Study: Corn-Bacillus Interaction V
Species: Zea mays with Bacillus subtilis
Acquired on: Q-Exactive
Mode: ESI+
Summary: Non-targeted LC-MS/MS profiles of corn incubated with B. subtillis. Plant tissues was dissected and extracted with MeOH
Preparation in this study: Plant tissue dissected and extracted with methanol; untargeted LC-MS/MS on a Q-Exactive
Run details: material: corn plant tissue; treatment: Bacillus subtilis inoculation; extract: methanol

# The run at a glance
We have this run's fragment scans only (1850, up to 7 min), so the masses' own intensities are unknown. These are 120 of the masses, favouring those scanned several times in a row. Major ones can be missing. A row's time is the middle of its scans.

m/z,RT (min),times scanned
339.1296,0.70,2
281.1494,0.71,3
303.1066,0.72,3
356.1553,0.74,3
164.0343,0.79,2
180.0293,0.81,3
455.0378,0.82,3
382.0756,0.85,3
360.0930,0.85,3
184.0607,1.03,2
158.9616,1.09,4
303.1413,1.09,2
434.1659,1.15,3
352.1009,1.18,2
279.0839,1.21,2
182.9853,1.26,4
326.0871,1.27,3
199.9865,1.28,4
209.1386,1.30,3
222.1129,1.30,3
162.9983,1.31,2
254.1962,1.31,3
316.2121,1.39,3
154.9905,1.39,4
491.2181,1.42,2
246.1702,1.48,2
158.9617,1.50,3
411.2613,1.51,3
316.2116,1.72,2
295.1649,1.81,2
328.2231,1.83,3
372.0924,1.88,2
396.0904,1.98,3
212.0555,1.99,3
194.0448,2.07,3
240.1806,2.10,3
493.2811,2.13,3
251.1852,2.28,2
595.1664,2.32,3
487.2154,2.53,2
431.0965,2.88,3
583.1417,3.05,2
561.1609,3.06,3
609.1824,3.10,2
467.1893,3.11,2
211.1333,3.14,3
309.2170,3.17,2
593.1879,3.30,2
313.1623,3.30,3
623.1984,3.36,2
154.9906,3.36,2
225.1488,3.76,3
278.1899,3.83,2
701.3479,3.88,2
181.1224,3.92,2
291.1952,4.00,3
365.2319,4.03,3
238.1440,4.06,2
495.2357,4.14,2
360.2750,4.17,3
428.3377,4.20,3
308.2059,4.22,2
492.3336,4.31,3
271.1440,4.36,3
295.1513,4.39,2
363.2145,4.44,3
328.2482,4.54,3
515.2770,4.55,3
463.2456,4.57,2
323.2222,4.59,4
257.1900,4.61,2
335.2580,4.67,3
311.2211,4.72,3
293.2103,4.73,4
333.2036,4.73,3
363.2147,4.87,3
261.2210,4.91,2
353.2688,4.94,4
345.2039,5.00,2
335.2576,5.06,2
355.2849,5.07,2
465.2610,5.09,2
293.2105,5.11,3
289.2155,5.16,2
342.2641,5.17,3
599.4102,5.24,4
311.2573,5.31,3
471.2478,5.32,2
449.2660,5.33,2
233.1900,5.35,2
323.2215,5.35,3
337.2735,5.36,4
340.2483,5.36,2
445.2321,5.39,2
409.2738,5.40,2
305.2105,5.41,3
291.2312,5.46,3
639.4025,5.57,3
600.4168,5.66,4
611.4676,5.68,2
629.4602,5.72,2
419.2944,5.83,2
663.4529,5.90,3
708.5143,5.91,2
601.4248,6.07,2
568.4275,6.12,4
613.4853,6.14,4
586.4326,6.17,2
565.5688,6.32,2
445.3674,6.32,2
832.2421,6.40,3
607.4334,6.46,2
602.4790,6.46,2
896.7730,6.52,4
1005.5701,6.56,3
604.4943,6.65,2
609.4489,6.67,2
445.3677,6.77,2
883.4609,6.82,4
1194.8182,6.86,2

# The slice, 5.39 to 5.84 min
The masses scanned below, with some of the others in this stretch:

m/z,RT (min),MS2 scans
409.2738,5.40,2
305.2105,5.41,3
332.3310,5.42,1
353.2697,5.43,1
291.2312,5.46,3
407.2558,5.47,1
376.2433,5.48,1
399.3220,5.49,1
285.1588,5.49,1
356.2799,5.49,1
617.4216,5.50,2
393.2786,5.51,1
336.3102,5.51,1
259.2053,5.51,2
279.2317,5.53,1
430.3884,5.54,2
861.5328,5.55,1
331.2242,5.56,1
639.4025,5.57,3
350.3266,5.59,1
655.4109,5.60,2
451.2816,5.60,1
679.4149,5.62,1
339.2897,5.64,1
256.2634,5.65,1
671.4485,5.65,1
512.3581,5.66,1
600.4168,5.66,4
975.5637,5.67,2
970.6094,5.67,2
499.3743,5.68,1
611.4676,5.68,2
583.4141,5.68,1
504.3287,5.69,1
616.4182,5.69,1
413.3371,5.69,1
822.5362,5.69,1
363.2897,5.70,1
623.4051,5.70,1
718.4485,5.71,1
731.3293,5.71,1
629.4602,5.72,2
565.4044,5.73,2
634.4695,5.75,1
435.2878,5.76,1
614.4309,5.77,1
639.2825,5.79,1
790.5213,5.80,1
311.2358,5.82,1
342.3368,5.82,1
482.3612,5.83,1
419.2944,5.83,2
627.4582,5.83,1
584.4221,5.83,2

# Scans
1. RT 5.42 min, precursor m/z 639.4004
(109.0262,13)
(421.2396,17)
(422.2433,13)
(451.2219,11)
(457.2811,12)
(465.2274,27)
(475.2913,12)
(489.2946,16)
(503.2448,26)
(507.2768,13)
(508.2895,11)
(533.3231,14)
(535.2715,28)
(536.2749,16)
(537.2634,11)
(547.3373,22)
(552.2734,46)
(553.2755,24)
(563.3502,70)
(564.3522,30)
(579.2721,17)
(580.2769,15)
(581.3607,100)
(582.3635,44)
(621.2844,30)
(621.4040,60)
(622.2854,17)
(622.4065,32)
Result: Ion formula probably C40H56NaO5+. A better scan would help confirm this.

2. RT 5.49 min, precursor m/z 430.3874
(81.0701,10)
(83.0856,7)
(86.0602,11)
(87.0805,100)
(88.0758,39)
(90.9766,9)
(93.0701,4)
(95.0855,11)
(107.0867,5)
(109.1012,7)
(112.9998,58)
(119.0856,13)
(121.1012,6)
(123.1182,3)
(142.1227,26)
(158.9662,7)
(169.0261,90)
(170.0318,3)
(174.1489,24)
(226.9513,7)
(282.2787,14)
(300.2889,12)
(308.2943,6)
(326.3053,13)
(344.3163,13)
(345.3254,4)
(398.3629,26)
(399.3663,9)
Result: Mass differences fit CH4O to 398.3629. By mass alone: 121.1012 C9H13+, 119.0856 C9H11+, 109.1012 C8H13+, 95.0855 C7H11+, 88.0758 C4H10NO+, 86.0602 C4H8NO+, 83.0856 C6H11+, 81.0701 C6H9+. No confident formula. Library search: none.

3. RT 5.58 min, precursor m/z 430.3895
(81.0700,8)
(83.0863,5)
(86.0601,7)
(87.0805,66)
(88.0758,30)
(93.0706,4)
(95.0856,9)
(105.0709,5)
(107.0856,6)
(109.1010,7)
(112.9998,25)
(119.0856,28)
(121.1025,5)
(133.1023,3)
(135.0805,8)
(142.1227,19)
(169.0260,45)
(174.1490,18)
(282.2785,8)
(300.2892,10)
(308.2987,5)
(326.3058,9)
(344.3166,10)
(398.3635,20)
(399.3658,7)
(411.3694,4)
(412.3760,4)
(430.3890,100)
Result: Ion formula probably C25H52NO4+. (p = 0.59).
Peak assignments: 430.3890 C25H52NO4+ precursor | 398.3635 C24H48NO3+ | 344.3166 C20H42NO3+ | 326.3058 C20H40NO2+ | 300.2892 C18H38NO2+ | 282.2785 C18H36NO+ | 174.1490 C9H20NO2+ | 142.1227 C8H16NO+ | 135.0805 C9H11O+ | 119.0856 C9H11+ | 109.1010 C8H13+ | 107.0856 C8H11+ | 105.0709 C8H9+ | 95.0856 C7H11+ | 93.0706 C7H9+ | 88.0758 C4H10NO+ | 87.0805 C5H11O+ | 86.0601 C4H8NO+ | 83.0863 C6H11+ | 81.0700 C6H9+

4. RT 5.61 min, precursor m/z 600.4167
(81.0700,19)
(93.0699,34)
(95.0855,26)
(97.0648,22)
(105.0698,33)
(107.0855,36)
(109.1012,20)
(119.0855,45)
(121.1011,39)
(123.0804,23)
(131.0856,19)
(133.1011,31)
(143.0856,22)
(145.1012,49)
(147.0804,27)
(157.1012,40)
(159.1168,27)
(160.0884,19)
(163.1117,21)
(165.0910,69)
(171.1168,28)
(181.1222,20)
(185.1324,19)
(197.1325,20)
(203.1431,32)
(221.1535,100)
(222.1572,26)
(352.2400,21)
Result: By mass alone: 171.1168 C13H15+, 159.1168 C12H15+, 157.1012 C12H13+, 145.1012 C11H13+, 143.0856 C11H11+, 133.1011 C10H13+, 131.0856 C10H11+, 121.1011 C9H13+, 119.0855 C9H11+, 109.1012 C8H13+, 107.0855 C8H11+, 105.0698 C8H9+, 95.0855 C7H11+, 93.0699 C7H9+, 81.0700 C6H9+. No confident formula. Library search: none.

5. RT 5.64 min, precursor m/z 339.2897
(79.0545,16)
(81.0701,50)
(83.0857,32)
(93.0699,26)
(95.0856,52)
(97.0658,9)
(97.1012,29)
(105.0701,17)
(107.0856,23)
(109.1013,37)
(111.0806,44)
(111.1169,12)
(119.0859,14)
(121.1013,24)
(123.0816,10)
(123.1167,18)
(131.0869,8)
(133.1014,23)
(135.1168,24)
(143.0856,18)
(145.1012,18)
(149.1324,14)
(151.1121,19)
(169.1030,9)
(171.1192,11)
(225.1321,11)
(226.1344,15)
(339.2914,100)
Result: Likely formula C21H40O4 ([M+H-H2O]+, ion C21H39O3+). (p = 0.88). Likely class: Glycerolipids.
Peak assignments: 339.2914 C21H39O3+ precursor | 151.1121 C10H15O+ | 149.1324 C11H17+ | 145.1012 C11H13+ | 143.0856 C11H11+ | 135.1168 C10H15+ | 133.1014 C10H13+ | 123.1167 C9H15+ | 121.1013 C9H13+ | 119.0859 C9H11+ | 111.1169 C8H15+ | 111.0806 C7H11O+ | 109.1013 C8H13+ | 107.0856 C8H11+ | 105.0701 C8H9+ | 97.1012 C7H13+ | 95.0856 C7H11+ | 93.0699 C7H9+ | 83.0857 C6H11+ | 81.0701 C6H9+ | 79.0545 C6H7+

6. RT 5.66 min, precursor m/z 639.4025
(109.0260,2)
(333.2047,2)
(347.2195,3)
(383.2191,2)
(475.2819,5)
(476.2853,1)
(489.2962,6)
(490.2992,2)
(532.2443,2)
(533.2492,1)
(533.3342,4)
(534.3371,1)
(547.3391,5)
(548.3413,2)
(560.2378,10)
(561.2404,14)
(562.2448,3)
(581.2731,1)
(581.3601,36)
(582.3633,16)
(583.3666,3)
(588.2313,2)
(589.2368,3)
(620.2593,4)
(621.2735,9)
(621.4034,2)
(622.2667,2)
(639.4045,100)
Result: Ion formula probably C40H56NaO5+. A better scan would help confirm this.

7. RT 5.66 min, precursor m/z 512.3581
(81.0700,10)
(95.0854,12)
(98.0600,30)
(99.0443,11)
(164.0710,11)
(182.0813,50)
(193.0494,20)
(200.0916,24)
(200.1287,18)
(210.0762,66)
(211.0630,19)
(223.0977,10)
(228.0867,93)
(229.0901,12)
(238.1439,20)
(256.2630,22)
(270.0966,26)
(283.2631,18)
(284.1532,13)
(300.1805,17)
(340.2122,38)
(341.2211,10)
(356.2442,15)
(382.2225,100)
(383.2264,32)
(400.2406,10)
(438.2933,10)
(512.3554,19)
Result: Likely formula C28H49NO7 ([M+H]+, ion C28H50NO7+). A better scan would help confirm this. (p = 0.72).
Peak assignments: 512.3554 C28H50NO7+ precursor | 382.2225 C20H32NO6+ | 356.2442 C19H34NO5+ | 340.2122 C18H30NO5+ | 300.1805 C15H26NO5+ | 283.2631 C18H35O2+ | 270.0966 C12H16NO6+ | 256.2630 C16H34NO+ | 238.1439 C13H20NO3+ | 228.0867 C10H14NO5+ | 223.0977 C12H15O4+ | 211.0630 C13H9NO2+• | 210.0762 C10H12NO4+ | 200.1287 C10H18NO3+ | 200.0916 C9H14NO4+ | 193.0494 C10H9O4+ | 182.0813 C9H12NO3+ | 164.0710 C9H10NO2+ | 99.0443 C5H7O2+ | 98.0600 C5H8NO+ | 95.0854 C7H11+ | 81.0700 C6H9+

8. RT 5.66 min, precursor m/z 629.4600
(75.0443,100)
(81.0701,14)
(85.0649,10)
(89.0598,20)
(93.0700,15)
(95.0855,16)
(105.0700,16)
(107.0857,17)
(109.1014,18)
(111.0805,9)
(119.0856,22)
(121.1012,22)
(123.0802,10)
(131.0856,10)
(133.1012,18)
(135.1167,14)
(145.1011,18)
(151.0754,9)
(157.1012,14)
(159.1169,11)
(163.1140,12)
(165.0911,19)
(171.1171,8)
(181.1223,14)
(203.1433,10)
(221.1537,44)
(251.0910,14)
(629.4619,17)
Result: By mass alone: 171.1171 C13H15+, 159.1169 C12H15+, 157.1012 C12H13+, 145.1011 C11H13+, 135.1167 C10H15+, 133.1012 C10H13+, 131.0856 C10H11+, 121.1012 C9H13+, 119.0856 C9H11+, 109.1014 C8H13+, 107.0857 C8H11+, 105.0700 C8H9+, 95.0855 C7H11+, 93.0700 C7H9+, 89.0598 C4H9O2+, 85.0649 C5H9O+, 81.0701 C6H9+, 75.0443 C3H7O2+. Candidate ion formulas, none certain: C35H65O9+ 0.23. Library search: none.

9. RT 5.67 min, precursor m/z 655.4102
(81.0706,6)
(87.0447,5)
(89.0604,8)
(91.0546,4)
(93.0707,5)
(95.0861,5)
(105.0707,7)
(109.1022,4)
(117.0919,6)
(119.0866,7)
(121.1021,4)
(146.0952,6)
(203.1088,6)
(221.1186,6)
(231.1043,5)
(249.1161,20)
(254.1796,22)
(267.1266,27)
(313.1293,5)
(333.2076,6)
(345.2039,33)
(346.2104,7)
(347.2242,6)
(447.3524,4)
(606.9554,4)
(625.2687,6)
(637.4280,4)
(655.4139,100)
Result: By mass alone: 121.1021 C9H13+, 117.0919 C6H13O2+, 105.0707 C8H9+, 95.0861 C7H11+, 93.0707 C7H9+, 91.0546 C7H7+, 89.0604 C4H9O2+, 87.0447 C4H7O2+, 81.0706 C6H9+. No confident formula. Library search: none.

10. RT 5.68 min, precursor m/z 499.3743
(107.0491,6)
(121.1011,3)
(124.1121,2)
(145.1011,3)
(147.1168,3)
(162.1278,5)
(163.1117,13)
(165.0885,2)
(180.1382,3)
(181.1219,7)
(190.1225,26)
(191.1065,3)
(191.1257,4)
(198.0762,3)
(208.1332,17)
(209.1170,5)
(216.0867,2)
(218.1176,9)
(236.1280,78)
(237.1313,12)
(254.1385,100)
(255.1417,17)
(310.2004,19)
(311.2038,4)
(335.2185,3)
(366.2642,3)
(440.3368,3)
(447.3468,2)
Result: Ion formula probably C27H51N2O6+. (p = 0.61).
Peak assignments: 310.2004 C17H28NO4+ | 254.1385 C13H20NO4+ | 236.1280 C13H18NO3+ | 218.1176 C13H16NO2+ | 209.1170 C12H17O3+ | 208.1332 C12H18NO2+ | 190.1225 C12H16NO+ | 181.1219 C11H17O2+ | 163.1117 C11H15O+ | 162.1278 C11H16N+ | 107.0491 C7H7O+

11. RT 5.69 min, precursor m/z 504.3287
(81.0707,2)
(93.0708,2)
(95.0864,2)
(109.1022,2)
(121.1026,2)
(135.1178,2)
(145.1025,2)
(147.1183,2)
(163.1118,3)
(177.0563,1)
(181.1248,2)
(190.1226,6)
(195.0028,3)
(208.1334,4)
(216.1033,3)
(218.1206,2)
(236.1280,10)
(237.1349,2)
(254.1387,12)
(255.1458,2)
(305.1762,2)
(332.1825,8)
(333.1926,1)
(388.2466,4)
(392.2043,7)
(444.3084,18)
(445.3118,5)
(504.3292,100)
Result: Ion formula probably C24H51KNO7+. This ion alone may not settle the call. (p = 0.66).
Peak assignments: 504.3292 C24H51KNO7+ precursor | 444.3084 C22H47KNO5+ | 392.2043 C16H35KNO7+ | 388.2466 C18H39KNO5+ | 332.1825 C14H31KNO5+ | 208.1334 C12H18NO2+ | 190.1226 C12H16NO+ | 163.1118 C11H15O+ | 135.1178 C10H15+ | 109.1022 C8H13+ | 95.0864 C7H11+ | 93.0708 C7H9+ | 81.0707 C6H9+

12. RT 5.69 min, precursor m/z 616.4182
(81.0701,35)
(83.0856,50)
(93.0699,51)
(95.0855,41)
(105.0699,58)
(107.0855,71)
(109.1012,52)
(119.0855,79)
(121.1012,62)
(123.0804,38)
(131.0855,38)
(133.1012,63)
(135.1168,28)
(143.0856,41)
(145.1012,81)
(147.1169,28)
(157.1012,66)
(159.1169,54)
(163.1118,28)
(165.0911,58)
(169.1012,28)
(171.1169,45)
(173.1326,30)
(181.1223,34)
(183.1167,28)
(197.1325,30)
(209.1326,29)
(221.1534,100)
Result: By mass alone: 173.1326 C13H17+, 171.1169 C13H15+, 169.1012 C13H13+, 159.1169 C12H15+, 157.1012 C12H13+, 147.1169 C11H15+, 145.1012 C11H13+, 143.0856 C11H11+, 135.1168 C10H15+, 133.1012 C10H13+, 131.0855 C10H11+, 121.1012 C9H13+, 119.0855 C9H11+, 109.1012 C8H13+, 107.0855 C8H11+, 105.0699 C8H9+, 95.0855 C7H11+, 93.0699 C7H9+, 83.0856 C6H11+, 81.0701 C6H9+. Candidate ion formulas, none certain: C36H58NO7+ 0.19. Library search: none. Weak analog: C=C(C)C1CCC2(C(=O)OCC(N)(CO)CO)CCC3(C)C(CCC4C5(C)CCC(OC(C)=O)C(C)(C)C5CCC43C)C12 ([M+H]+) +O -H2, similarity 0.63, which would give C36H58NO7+.

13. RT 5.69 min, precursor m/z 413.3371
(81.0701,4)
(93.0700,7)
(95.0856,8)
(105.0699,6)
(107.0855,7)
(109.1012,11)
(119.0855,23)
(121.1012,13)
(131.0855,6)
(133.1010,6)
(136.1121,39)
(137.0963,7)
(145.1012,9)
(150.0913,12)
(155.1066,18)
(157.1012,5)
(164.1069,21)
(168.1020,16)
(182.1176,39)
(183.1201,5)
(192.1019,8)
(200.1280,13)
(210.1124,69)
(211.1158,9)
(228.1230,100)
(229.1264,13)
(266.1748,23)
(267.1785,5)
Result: Ion formula probably C23H45N2O4+. (p = 0.78).
Peak assignments: 228.1230 C11H18NO4+ | 210.1124 C11H16NO3+ | 200.1280 C10H18NO3+ | 192.1019 C11H14NO2+ | 182.1176 C10H16NO2+ | 168.1020 C9H14NO2+ | 164.1069 C10H14NO+ | 157.1012 C12H13+ | 155.1066 C9H15O2+ | 150.0913 C9H12NO+ | 145.1012 C11H13+ | 137.0963 C9H13O+ | 136.1121 C9H14N+ | 133.1010 C10H13+ | 131.0855 C10H11+ | 121.1012 C9H13+ | 119.0855 C9H11+ | 109.1012 C8H13+ | 107.0855 C8H11+ | 105.0699 C8H9+ | 95.0856 C7H11+ | 93.0700 C7H9+ | 81.0701 C6H9+

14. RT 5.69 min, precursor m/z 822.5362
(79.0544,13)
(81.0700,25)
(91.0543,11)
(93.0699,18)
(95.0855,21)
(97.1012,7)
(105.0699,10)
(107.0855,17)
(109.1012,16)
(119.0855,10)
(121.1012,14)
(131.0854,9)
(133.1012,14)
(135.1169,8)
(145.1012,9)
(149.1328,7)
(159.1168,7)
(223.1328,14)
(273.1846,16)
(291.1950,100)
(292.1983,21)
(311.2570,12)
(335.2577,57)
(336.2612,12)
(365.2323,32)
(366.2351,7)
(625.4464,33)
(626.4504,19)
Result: Likely formula C45H72O12 ([M+NH4]+, ion C45H76NO12+). (p = 0.75).
Peak assignments: 626.4504 C31H64NO11+ | 625.4464 C39H61O6+ | 365.2323 C21H33O5+ | 335.2577 C21H35O3+ | 311.2570 C19H35O3+ | 291.1950 C18H27O3+ | 273.1846 C18H25O2+ | 223.1328 C13H19O3+ | 159.1168 C12H15+ | 149.1328 C11H17+ | 145.1012 C11H13+ | 135.1169 C10H15+ | 133.1012 C10H13+ | 131.0854 C10H11+ | 121.1012 C9H13+ | 119.0855 C9H11+ | 109.1012 C8H13+ | 107.0855 C8H11+ | 105.0699 C8H9+ | 97.1012 C7H13+ | 95.0855 C7H11+ | 93.0699 C7H9+ | 91.0543 C7H7+ | 81.0700 C6H9+ | 79.0544 C6H7+

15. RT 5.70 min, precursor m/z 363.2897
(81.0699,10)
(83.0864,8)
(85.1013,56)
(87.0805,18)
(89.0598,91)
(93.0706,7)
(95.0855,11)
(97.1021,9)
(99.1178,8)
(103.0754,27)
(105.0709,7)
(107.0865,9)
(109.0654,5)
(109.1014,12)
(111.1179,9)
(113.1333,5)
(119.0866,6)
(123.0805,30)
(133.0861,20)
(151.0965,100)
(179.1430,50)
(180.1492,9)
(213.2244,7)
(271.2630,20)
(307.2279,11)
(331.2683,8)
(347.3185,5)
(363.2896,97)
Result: Ion formula C23H39O3+; adduct and structure open. (p = 0.93).
Chance of each structure for C23H38O3 [M+H]+: 18% methyl 11-(3,4-dimethyl-5-pentylfuran-2-yl)undec-10-enoate, CCCCCc1oc(C=CCCCCCCCCC(=O)OC)c(C)c1C | 82% none of these
Peak assignments: 363.2896 C23H39O3+ precursor | 307.2279 C19H31O3+ | 271.2630 C17H35O2+ | 179.1430 C12H19O+ | 123.0805 C8H11O+ | 113.1333 C8H17+ | 109.1014 C8H13+ | 109.0654 C7H9O+ | 107.0865 C8H11+ | 105.0709 C8H9+ | 103.0754 C5H11O2+ | 99.1178 C7H15+ | 97.1021 C7H13+ | 95.0855 C7H11+ | 93.0706 C7H9+ | 87.0805 C5H11O+ | 85.1013 C6H13+ | 83.0864 C6H11+ | 81.0699 C6H9+

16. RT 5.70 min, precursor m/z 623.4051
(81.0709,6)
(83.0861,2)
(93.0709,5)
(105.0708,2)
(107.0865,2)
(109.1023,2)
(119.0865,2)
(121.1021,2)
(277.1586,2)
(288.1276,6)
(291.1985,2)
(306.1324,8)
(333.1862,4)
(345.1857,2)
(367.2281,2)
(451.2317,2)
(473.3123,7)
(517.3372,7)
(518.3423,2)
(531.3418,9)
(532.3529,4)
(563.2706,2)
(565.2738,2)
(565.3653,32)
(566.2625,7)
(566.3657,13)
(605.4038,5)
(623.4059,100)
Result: Ion formula probably C37H55N2O6+. (p = 0.51).
Peak assignments: 623.4059 C37H55N2O6+ precursor | 565.3653 C34H49N2O5+ | 531.3418 C30H47N2O6+ | 517.3372 C30H47NO6+• | 473.3123 C28H43NO5+• | 367.2281 C24H31O3+ | 345.1857 C24H25O2+ | 333.1862 C23H25O2+ | 306.1324 C16H20NO5+ | 277.1586 C20H21O+ | 121.1021 C9H13+ | 119.0865 C9H11+ | 107.0865 C8H11+ | 105.0708 C8H9+ | 93.0709 C7H9+ | 83.0861 C6H11+ | 81.0709 C6H9+

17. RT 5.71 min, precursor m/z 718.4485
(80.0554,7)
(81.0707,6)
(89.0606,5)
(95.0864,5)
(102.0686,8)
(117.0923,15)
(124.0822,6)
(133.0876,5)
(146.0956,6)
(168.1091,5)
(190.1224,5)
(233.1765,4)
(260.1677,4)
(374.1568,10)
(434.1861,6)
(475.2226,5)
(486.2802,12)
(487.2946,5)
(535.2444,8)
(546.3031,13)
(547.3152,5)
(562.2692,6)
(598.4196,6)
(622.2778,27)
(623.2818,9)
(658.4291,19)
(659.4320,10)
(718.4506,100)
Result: Mass differences fit C2H4O2 to 658.4291. By mass alone: 146.0956 C10H12N+, 95.0864 C7H11+, 89.0606 C4H9O2+, 81.0707 C6H9+. No confident formula. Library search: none.

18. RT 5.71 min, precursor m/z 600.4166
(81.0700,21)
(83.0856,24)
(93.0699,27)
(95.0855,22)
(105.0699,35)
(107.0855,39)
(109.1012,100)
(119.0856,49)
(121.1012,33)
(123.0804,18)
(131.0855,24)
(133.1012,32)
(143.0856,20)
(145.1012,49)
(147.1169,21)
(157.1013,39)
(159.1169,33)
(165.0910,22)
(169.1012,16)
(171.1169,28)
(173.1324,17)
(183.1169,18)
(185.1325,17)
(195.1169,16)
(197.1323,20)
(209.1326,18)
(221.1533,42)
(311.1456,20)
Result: By mass alone: 173.1324 C13H17+, 171.1169 C13H15+, 169.1012 C13H13+, 159.1169 C12H15+, 157.1013 C12H13+, 147.1169 C11H15+, 145.1012 C11H13+, 143.0856 C11H11+, 133.1012 C10H13+, 131.0855 C10H11+, 121.1012 C9H13+, 119.0856 C9H11+, 109.1012 C8H13+, 107.0855 C8H11+, 105.0699 C8H9+, 95.0855 C7H11+, 93.0699 C7H9+, 83.0856 C6H11+, 81.0700 C6H9+. No confident formula. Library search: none.

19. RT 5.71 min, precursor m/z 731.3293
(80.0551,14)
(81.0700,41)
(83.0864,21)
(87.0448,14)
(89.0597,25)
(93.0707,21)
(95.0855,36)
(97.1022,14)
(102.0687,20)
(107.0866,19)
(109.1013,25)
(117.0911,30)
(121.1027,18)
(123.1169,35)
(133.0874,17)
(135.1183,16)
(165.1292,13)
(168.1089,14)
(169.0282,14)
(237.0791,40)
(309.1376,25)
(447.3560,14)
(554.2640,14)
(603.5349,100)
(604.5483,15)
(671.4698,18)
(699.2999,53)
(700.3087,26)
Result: By mass alone: 123.1169 C9H15+, 117.0911 C6H13O2+, 109.1013 C8H13+, 95.0855 C7H11+, 93.0707 C7H9+, 89.0597 C4H9O2+, 87.0448 C4H7O2+, 83.0864 C6H11+, 81.0700 C6H9+. No confident formula. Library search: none.

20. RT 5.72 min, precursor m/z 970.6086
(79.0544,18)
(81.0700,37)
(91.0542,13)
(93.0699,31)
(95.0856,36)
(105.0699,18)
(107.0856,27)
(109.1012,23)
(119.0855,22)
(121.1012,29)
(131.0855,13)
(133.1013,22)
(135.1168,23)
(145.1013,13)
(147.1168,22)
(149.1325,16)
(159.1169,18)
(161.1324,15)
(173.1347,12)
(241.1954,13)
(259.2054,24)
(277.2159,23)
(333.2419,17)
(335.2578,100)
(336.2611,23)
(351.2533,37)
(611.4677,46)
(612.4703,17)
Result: By mass alone: 161.1324 C12H17+, 159.1169 C12H15+, 149.1325 C11H17+, 147.1168 C11H15+, 145.1013 C11H13+, 135.1168 C10H15+, 133.1013 C10H13+, 131.0855 C10H11+, 121.1012 C9H13+, 119.0855 C9H11+, 109.1012 C8H13+, 107.0856 C8H11+, 105.0699 C8H9+, 95.0856 C7H11+, 93.0699 C7H9+, 91.0542 C7H7+, 81.0700 C6H9+, 79.0544 C6H7+. No confident formula. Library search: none.

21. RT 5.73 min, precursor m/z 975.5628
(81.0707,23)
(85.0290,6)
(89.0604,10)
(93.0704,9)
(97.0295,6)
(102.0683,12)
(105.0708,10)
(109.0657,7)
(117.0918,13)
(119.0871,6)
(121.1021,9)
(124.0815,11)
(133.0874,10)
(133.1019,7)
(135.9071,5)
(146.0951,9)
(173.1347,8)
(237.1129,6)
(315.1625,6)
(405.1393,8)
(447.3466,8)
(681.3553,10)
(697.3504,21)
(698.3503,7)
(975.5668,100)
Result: By mass alone: 133.1019 C10H13+, 121.1021 C9H13+, 117.0918 C6H13O2+, 109.0657 C7H9O+, 105.0708 C8H9+, 93.0704 C7H9+, 89.0604 C4H9O2+, 85.0290 C4H5O2+, 81.0707 C6H9+. No confident formula. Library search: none.

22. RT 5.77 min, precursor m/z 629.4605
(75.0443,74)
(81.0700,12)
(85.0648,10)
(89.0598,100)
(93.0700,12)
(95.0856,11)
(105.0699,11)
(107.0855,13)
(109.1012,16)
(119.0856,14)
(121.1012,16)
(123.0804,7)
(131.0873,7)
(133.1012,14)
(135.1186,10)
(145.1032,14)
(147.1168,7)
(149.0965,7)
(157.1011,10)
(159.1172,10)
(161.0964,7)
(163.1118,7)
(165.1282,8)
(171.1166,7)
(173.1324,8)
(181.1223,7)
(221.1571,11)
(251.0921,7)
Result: By mass alone: 173.1324 C13H17+, 171.1166 C13H15+, 165.1282 C11H17O+, 159.1172 C12H15+, 157.1011 C12H13+, 149.0965 C10H13O+, 147.1168 C11H15+, 133.1012 C10H13+, 121.1012 C9H13+, 119.0856 C9H11+, 109.1012 C8H13+, 107.0855 C8H11+, 105.0699 C8H9+, 95.0856 C7H11+, 93.0700 C7H9+, 89.0598 C4H9O2+, 81.0700 C6H9+, 75.0443 C3H7O2+. No confident formula. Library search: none.

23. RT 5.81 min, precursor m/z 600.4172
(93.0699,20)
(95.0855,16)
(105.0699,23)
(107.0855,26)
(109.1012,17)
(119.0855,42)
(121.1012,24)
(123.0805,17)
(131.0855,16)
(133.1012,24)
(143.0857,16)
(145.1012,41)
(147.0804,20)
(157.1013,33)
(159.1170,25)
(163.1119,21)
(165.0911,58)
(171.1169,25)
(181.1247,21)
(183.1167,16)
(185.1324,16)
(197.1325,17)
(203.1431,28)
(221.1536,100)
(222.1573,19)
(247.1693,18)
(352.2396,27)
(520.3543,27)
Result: Ion formula probably C40H55O4+. The selected precursor is its M+1 isotope peak. (p = 0.81)

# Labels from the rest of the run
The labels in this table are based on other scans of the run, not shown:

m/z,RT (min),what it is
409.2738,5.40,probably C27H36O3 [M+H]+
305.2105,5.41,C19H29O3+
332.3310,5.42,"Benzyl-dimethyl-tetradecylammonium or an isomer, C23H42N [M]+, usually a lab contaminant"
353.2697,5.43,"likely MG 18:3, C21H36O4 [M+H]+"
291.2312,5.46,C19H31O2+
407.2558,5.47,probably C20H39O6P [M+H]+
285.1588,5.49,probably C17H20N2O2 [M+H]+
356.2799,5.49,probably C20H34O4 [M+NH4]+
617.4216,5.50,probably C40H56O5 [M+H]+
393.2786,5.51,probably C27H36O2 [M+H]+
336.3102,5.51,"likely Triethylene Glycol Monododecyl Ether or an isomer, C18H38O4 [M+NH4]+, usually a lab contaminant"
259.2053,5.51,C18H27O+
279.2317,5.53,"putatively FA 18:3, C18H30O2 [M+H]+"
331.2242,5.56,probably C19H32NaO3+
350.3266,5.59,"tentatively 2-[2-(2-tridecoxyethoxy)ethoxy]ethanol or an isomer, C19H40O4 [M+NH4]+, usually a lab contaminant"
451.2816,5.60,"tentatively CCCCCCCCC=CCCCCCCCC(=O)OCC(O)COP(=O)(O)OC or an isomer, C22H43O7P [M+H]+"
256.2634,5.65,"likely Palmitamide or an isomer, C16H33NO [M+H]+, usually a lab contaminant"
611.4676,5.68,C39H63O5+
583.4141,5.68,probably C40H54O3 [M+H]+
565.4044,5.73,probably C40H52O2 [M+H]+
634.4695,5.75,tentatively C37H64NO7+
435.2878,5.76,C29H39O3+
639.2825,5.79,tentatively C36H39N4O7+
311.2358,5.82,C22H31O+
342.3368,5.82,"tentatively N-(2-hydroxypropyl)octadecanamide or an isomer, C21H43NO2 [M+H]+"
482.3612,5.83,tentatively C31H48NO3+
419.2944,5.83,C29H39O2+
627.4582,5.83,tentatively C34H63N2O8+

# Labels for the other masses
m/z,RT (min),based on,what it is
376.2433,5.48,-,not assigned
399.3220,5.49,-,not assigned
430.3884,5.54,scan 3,tentatively C25H52NO4+
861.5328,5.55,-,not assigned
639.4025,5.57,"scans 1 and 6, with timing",probably [M+Na]+ of the molecule that gives 617.4216 (C40H56O5)
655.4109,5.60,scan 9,not assigned
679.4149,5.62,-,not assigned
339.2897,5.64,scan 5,probably C21H40O4 [M+H-H2O]+
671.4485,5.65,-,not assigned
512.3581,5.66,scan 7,probably C28H49NO7 [M+H]+
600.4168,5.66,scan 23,perhaps an isotope peak of C40H55O4+
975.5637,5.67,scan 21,not assigned
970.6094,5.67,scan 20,not assigned
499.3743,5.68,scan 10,tentatively C27H51N2O6+
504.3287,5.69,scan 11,tentatively C24H51KNO7+
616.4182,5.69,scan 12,not assigned
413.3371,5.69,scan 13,tentatively C23H45N2O4+
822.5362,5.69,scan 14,probably C45H72O12 [M+NH4]+
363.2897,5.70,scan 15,C23H39O3+
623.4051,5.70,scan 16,tentatively C37H55N2O6+
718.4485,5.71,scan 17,not assigned
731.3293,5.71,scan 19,not assigned
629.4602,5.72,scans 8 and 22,not assigned
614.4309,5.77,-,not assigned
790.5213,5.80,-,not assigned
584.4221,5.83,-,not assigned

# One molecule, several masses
- At 5.50 min, 2 masses probably come from one molecule, C40H56O5: 617.4216 [M+H]+ and 639.4025 [M+Na]+.